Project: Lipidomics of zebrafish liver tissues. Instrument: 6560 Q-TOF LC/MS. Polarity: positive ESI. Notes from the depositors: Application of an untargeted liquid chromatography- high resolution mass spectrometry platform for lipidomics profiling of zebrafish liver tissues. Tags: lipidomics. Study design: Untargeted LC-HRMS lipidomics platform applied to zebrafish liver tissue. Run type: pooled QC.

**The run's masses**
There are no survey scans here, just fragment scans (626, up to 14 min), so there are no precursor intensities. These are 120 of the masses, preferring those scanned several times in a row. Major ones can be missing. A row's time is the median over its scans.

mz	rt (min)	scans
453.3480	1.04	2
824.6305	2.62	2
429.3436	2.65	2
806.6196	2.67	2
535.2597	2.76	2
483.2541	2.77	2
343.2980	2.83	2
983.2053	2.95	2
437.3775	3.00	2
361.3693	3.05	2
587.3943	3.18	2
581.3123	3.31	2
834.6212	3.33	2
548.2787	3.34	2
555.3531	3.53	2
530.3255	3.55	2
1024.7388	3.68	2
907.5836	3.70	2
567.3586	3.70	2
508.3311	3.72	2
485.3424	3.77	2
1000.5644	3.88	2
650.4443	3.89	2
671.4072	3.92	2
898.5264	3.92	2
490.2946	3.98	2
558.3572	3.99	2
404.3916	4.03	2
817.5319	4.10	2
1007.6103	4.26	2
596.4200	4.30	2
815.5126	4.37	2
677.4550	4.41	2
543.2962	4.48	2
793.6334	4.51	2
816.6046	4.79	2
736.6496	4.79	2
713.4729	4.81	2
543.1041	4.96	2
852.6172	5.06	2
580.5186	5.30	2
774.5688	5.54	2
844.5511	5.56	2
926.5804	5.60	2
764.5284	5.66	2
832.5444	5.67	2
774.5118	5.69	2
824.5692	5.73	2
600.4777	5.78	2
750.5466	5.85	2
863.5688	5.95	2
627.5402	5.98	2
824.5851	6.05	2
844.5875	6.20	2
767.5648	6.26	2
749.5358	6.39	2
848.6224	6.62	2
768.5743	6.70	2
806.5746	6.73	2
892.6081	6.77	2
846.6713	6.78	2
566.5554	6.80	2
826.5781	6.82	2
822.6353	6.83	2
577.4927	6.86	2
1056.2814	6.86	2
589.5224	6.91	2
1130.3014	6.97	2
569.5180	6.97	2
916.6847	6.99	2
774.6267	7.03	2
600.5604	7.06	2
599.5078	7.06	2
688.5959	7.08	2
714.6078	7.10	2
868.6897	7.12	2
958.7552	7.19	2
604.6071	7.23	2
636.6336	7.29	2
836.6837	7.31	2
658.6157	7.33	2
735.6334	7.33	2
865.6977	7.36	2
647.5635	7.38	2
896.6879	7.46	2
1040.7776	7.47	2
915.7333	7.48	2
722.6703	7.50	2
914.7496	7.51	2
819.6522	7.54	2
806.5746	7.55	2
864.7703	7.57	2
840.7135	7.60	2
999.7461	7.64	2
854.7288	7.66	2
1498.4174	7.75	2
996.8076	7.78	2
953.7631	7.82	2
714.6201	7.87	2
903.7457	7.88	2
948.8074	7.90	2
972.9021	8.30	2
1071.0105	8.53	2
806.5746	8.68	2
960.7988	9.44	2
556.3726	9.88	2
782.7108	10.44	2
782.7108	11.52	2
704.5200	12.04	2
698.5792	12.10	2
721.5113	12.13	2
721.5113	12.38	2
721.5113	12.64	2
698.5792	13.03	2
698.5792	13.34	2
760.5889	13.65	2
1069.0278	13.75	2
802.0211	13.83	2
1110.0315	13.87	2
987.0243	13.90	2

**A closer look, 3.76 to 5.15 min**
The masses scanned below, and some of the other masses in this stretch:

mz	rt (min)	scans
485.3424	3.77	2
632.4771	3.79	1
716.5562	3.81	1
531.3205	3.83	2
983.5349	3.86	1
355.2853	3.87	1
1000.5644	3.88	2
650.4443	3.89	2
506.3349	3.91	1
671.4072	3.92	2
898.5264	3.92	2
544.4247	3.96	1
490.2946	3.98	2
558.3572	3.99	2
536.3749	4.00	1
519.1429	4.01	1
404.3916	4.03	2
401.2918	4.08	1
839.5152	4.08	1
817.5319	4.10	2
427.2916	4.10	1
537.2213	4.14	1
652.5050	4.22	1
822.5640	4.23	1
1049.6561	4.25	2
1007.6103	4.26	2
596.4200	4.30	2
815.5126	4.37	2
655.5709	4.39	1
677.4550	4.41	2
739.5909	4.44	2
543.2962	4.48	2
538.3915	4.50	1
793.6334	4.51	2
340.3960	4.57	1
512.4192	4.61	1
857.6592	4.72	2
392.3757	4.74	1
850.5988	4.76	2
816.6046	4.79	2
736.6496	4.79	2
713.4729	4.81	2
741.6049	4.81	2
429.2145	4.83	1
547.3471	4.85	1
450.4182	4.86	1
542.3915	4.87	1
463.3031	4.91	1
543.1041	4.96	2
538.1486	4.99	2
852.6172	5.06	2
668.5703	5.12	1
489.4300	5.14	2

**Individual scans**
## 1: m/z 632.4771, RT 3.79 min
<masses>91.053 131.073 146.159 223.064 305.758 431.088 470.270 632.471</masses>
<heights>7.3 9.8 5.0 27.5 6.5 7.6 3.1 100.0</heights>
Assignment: Ion formula probably C34H66NO9+. This ion alone may not settle the call.

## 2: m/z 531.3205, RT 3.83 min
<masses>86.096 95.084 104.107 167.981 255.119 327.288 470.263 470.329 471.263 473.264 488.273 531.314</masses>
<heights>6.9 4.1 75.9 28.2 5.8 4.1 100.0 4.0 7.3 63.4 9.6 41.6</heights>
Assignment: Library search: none. Candidate ion formulas, none certain: C24H49N2NaO7P+, score 0.09. By mass alone: 104.107 C5H14NO+, 86.096 C5H12N+. Often a marker: 104.107 (choline); isomers are possible.

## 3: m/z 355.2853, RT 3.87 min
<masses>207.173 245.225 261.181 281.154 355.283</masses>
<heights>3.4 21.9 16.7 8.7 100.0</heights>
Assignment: Composition C21H39O4+; not identified further. A better scan would help confirm this.
Peaks: 355.283 precursor; 245.225 C18H29+; 207.173 C14H23O+ (loss of C7H16O3)

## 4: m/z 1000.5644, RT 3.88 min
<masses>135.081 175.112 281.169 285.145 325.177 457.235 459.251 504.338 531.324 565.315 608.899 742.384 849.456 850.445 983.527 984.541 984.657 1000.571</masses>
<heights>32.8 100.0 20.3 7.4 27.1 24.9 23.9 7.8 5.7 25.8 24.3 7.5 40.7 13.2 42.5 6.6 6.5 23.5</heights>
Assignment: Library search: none. No formula scored well. Precursor loses NH3 to 983.527. By mass alone: 135.081 C9H11O+.

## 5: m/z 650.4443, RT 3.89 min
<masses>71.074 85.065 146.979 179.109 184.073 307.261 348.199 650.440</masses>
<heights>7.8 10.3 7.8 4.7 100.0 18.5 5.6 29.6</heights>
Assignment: Ion formula probably C33H65NO9P+. Likely class: Glycerophospholipids.
Peaks: 650.440 precursor; 307.261 C20H35O2+; 184.073 C5H15NO4P+; 85.065 C5H9O+

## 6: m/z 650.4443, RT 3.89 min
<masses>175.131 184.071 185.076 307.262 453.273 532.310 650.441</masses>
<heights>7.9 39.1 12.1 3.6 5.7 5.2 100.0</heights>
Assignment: Ion formula probably C33H65NO9P+. A better scan would help confirm this.

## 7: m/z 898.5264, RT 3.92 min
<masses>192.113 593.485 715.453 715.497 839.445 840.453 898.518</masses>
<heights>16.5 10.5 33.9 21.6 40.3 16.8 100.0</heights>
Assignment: Ion C48H78NNaO11P+, likely [M+Na]+ of C48H78NO11P; structure open. Likely class: Glycerophospholipids.
Chance of each structure for C48H78NO11P [M+Na]+: CCC=CCC(O)C=CC=CC=CC(O)CC=CCC=CCCC(=O)OCC(COP(=O)([O-])OCC[N+](C)(C)C)OC(=O)CCCCCCCCc1oc(CCC)c(C)c1C, p=0.20; CCC=CCC(O)C=CC=CC=CC(O)CC=CCC=CCCC(=O)OC(COC(=O)CCCCCCCCc1oc(CCC)c(C)c1C)COP(=O)([O-])OCC[N+](C)(C)C, p=0.10; CCC=CCC(O)C=CC=CCC=CC=CC(O)C=CCCCC(=O)OC(COC(=O)CCCCCCCCc1oc(CCC)c(C)c1C)COP(=O)([O-])OCC[N+](C)(C)C, p=0.07; CCC=CCC(O)C=CC=CCC=CC=CC(O)C=CCCCC(=O)OCC(COP(=O)([O-])OCC[N+](C)(C)C)OC(=O)CCCCCCCCc1oc(CCC)c(C)c1C, p=0.05; other, p=0.58
Peaks: 898.518 precursor; 840.453 C45H70NaO11P+•; 839.445 C45H69NaO11P+ (loss of C3H9N)

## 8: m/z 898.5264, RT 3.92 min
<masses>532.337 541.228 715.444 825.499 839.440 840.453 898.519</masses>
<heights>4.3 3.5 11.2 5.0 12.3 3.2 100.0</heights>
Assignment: Ion C48H78NNaO11P+, likely [M+Na]+ of C48H78NO11P; structure open.
Chance of each structure for C48H78NO11P [M+Na]+: CCC=CCC(O)C=CC=CC=CC(O)CC=CCC=CCCC(=O)OCC(COP(=O)([O-])OCC[N+](C)(C)C)OC(=O)CCCCCCCCc1oc(CCC)c(C)c1C, p=0.20; CCC=CCC(O)C=CC=CC=CC(O)CC=CCC=CCCC(=O)OC(COC(=O)CCCCCCCCc1oc(CCC)c(C)c1C)COP(=O)([O-])OCC[N+](C)(C)C, p=0.09; CCC=CCC(O)C=CC=CCC=CC=CC(O)C=CCCCC(=O)OC(COC(=O)CCCCCCCCc1oc(CCC)c(C)c1C)COP(=O)([O-])OCC[N+](C)(C)C, p=0.08; CCC=CCC(O)C=CC=CCC=CC=CC(O)C=CCCCC(=O)OCC(COP(=O)([O-])OCC[N+](C)(C)C)OC(=O)CCCCCCCCc1oc(CCC)c(C)c1C, p=0.06; CCC=CCC=CCC=CCC=CCC=CCCCC(=O)OCC(COP(=O)([O-])OCC[N+](C)(C)C)OC(=O)CCCC=CCC1C(=O)CC(O)C1C=CC(O)CCCCC, p=0.04; other, p=0.53
Peaks: 898.519 precursor; 840.453 C45H70NaO11P+•; 839.440 C45H69NaO11P+ (loss of C3H9N)

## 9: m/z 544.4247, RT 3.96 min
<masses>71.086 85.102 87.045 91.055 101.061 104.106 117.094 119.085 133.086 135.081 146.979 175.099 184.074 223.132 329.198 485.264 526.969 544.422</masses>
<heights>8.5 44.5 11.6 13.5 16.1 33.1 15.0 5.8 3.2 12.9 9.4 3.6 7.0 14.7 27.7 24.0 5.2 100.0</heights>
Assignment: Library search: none. No formula scored well. By mass alone: 135.081 C9H11O+, 119.085 C9H11+, 71.086 C5H11+.

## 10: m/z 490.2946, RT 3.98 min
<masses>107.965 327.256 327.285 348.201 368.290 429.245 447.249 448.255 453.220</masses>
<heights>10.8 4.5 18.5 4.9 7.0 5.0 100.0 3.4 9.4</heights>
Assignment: A weak lead: LPE 17:0, C22H46NO7P, [M+Na]+.
Peaks: 447.249 C20H41NaO7P+ (loss of C2H5N)

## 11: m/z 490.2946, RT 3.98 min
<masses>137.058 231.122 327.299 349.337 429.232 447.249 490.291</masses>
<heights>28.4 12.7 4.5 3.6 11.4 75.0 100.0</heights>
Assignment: Likely the lipid LPE 17:0 (C22H46NO7P, [M+Na]+).
Peaks: 490.291 precursor; 447.249 C20H41NaO7P+ (loss of C2H5N); 137.058 C6H10NaO2+

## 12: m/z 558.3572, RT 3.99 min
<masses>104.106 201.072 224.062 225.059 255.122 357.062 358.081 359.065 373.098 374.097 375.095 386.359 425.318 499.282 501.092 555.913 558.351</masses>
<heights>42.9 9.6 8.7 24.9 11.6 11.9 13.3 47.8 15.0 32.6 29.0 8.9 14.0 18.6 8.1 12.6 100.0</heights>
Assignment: Ion formula probably C27H54NNaO7P+.

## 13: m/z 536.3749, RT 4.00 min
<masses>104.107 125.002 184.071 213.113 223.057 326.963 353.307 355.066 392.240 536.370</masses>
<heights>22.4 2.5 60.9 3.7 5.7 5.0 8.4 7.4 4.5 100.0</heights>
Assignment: Composition C27H55NO7P+; not identified further. A better scan would help confirm this.

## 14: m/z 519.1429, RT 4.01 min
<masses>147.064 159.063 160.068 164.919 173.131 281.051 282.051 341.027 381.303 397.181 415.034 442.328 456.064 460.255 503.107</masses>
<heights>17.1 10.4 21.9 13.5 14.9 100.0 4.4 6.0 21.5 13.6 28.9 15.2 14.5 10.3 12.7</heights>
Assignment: Likely siloxane background ion. A better scan would help confirm this.

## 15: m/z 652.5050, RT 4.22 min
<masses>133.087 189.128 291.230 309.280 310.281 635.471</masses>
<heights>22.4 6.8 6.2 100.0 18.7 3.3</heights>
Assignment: Composition C34H70NO10+; not identified further. Likely class: Fatty Acyls.
Peaks: 309.280 C20H37O2+; 291.230 C19H31O2+; 189.128 C13H17O+

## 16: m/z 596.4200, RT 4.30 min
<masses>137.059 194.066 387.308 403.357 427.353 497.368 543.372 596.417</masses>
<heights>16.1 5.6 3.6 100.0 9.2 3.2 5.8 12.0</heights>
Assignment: Ion C33H58NO8+, likely [M+NH4]+ of C33H54O8; structure open.
Peaks: 596.417 precursor; 403.357 C27H47O2+ (loss of C6H11NO6); 194.066 C6H12NO6+; 137.059 C8H9O2+

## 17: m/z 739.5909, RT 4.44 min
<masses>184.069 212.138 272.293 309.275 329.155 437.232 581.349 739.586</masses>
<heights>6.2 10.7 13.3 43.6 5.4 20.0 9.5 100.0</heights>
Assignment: Ion formula probably C45H80NaO6+. This ion alone may not settle the call.

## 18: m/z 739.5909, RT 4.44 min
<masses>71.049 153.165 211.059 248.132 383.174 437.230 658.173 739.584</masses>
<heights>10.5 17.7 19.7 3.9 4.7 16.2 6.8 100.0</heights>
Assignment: Ion formula probably C45H80NaO6+. This ion alone may not settle the call.

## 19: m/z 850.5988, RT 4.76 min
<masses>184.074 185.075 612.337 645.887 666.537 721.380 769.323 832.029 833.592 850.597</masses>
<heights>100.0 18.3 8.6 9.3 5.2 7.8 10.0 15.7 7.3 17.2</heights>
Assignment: Likely the lipid PC 40:6;O (C48H84NO9P, [M+H]+).
Peaks: 850.597 precursor; 184.074 C5H15NO4P+

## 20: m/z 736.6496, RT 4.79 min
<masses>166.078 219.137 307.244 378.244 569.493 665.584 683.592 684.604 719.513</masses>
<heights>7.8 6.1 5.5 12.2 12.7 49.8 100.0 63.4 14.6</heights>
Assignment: Ion formula probably C45H86NO6+. A better scan would help confirm this.

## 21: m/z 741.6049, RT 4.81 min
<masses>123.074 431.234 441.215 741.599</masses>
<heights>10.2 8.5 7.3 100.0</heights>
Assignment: Ion formula probably C45H82NaO6+. This ion alone may not settle the call.

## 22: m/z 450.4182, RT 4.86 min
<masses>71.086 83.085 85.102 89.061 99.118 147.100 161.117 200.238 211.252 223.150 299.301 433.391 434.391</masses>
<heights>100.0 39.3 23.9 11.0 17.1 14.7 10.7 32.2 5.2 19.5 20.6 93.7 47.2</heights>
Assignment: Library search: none. No formula scored well. By mass alone: 89.061 C4H9O2+, 85.102 C6H13+, 83.085 C6H11+, 71.086 C5H11+.

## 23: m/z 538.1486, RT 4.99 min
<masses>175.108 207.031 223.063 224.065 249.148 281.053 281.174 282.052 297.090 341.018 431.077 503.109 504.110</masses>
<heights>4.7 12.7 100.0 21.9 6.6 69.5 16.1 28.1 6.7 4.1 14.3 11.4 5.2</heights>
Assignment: Likely siloxane background ion.

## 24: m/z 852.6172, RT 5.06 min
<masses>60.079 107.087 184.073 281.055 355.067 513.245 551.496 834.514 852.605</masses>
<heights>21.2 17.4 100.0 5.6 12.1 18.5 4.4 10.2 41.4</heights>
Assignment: Ion C48H87NO9P+, likely [M+H]+ of C48H86NO9P; structure open.
Peaks: 852.605 precursor; 513.245 C25H40NO8P+•; 184.073 C5H15NO4P+

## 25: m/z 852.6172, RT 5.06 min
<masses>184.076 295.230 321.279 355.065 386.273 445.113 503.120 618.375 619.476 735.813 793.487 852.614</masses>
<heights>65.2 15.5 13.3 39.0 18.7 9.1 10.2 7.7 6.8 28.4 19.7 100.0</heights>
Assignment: Ion formula probably C48H87NO9P+.
Peaks: 852.614 precursor; 618.375 C31H57NO9P+; 321.279 C21H37O2+; 295.230 C21H29N+•; 184.076 C12H10NO+

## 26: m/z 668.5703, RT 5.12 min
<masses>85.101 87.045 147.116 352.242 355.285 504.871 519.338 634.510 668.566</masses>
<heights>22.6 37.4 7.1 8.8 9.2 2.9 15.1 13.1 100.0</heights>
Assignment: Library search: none. No formula scored well. By mass alone: 87.045 C4H7O2+, 85.101 C6H13+.

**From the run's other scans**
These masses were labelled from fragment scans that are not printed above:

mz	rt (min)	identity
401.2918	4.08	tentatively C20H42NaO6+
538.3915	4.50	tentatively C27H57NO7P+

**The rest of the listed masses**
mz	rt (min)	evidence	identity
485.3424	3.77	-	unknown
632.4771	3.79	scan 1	tentatively C34H66NO9+
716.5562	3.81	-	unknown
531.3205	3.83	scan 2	unknown
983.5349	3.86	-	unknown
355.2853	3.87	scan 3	probably C21H39O4+
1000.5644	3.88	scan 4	unknown
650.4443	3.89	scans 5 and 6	tentatively C33H65NO9P+
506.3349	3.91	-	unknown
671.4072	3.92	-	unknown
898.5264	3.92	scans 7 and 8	probably C48H78NO11P [M+Na]+
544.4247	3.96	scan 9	unknown
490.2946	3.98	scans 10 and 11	likely LPE 17:0, C22H46NO7P [M+Na]+
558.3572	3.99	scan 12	tentatively C27H54NNaO7P+
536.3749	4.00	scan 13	probably C27H55NO7P+
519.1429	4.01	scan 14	probably a siloxane background ion
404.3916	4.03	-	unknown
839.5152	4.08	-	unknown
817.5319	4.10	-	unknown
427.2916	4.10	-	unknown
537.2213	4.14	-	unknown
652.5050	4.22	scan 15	C34H70NO10+
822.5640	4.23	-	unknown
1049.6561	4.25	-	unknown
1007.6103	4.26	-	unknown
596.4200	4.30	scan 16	probably C33H54O8 [M+NH4]+
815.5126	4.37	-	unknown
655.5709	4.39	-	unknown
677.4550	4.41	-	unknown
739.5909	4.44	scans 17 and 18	tentatively C45H80NaO6+
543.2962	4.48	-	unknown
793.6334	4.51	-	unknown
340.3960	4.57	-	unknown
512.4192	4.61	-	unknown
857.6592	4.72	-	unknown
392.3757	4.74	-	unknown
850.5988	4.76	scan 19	likely PC 40:6;O, C48H84NO9P [M+H]+
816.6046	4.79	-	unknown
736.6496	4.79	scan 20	tentatively C45H86NO6+
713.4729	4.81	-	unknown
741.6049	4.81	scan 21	tentatively C45H82NaO6+
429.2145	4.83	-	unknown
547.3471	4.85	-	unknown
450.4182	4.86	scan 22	unknown
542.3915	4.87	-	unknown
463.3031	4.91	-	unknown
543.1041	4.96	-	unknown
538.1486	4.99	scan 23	probably a siloxane background ion
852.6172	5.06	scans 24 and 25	probably C48H86NO9P [M+H]+
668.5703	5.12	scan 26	unknown
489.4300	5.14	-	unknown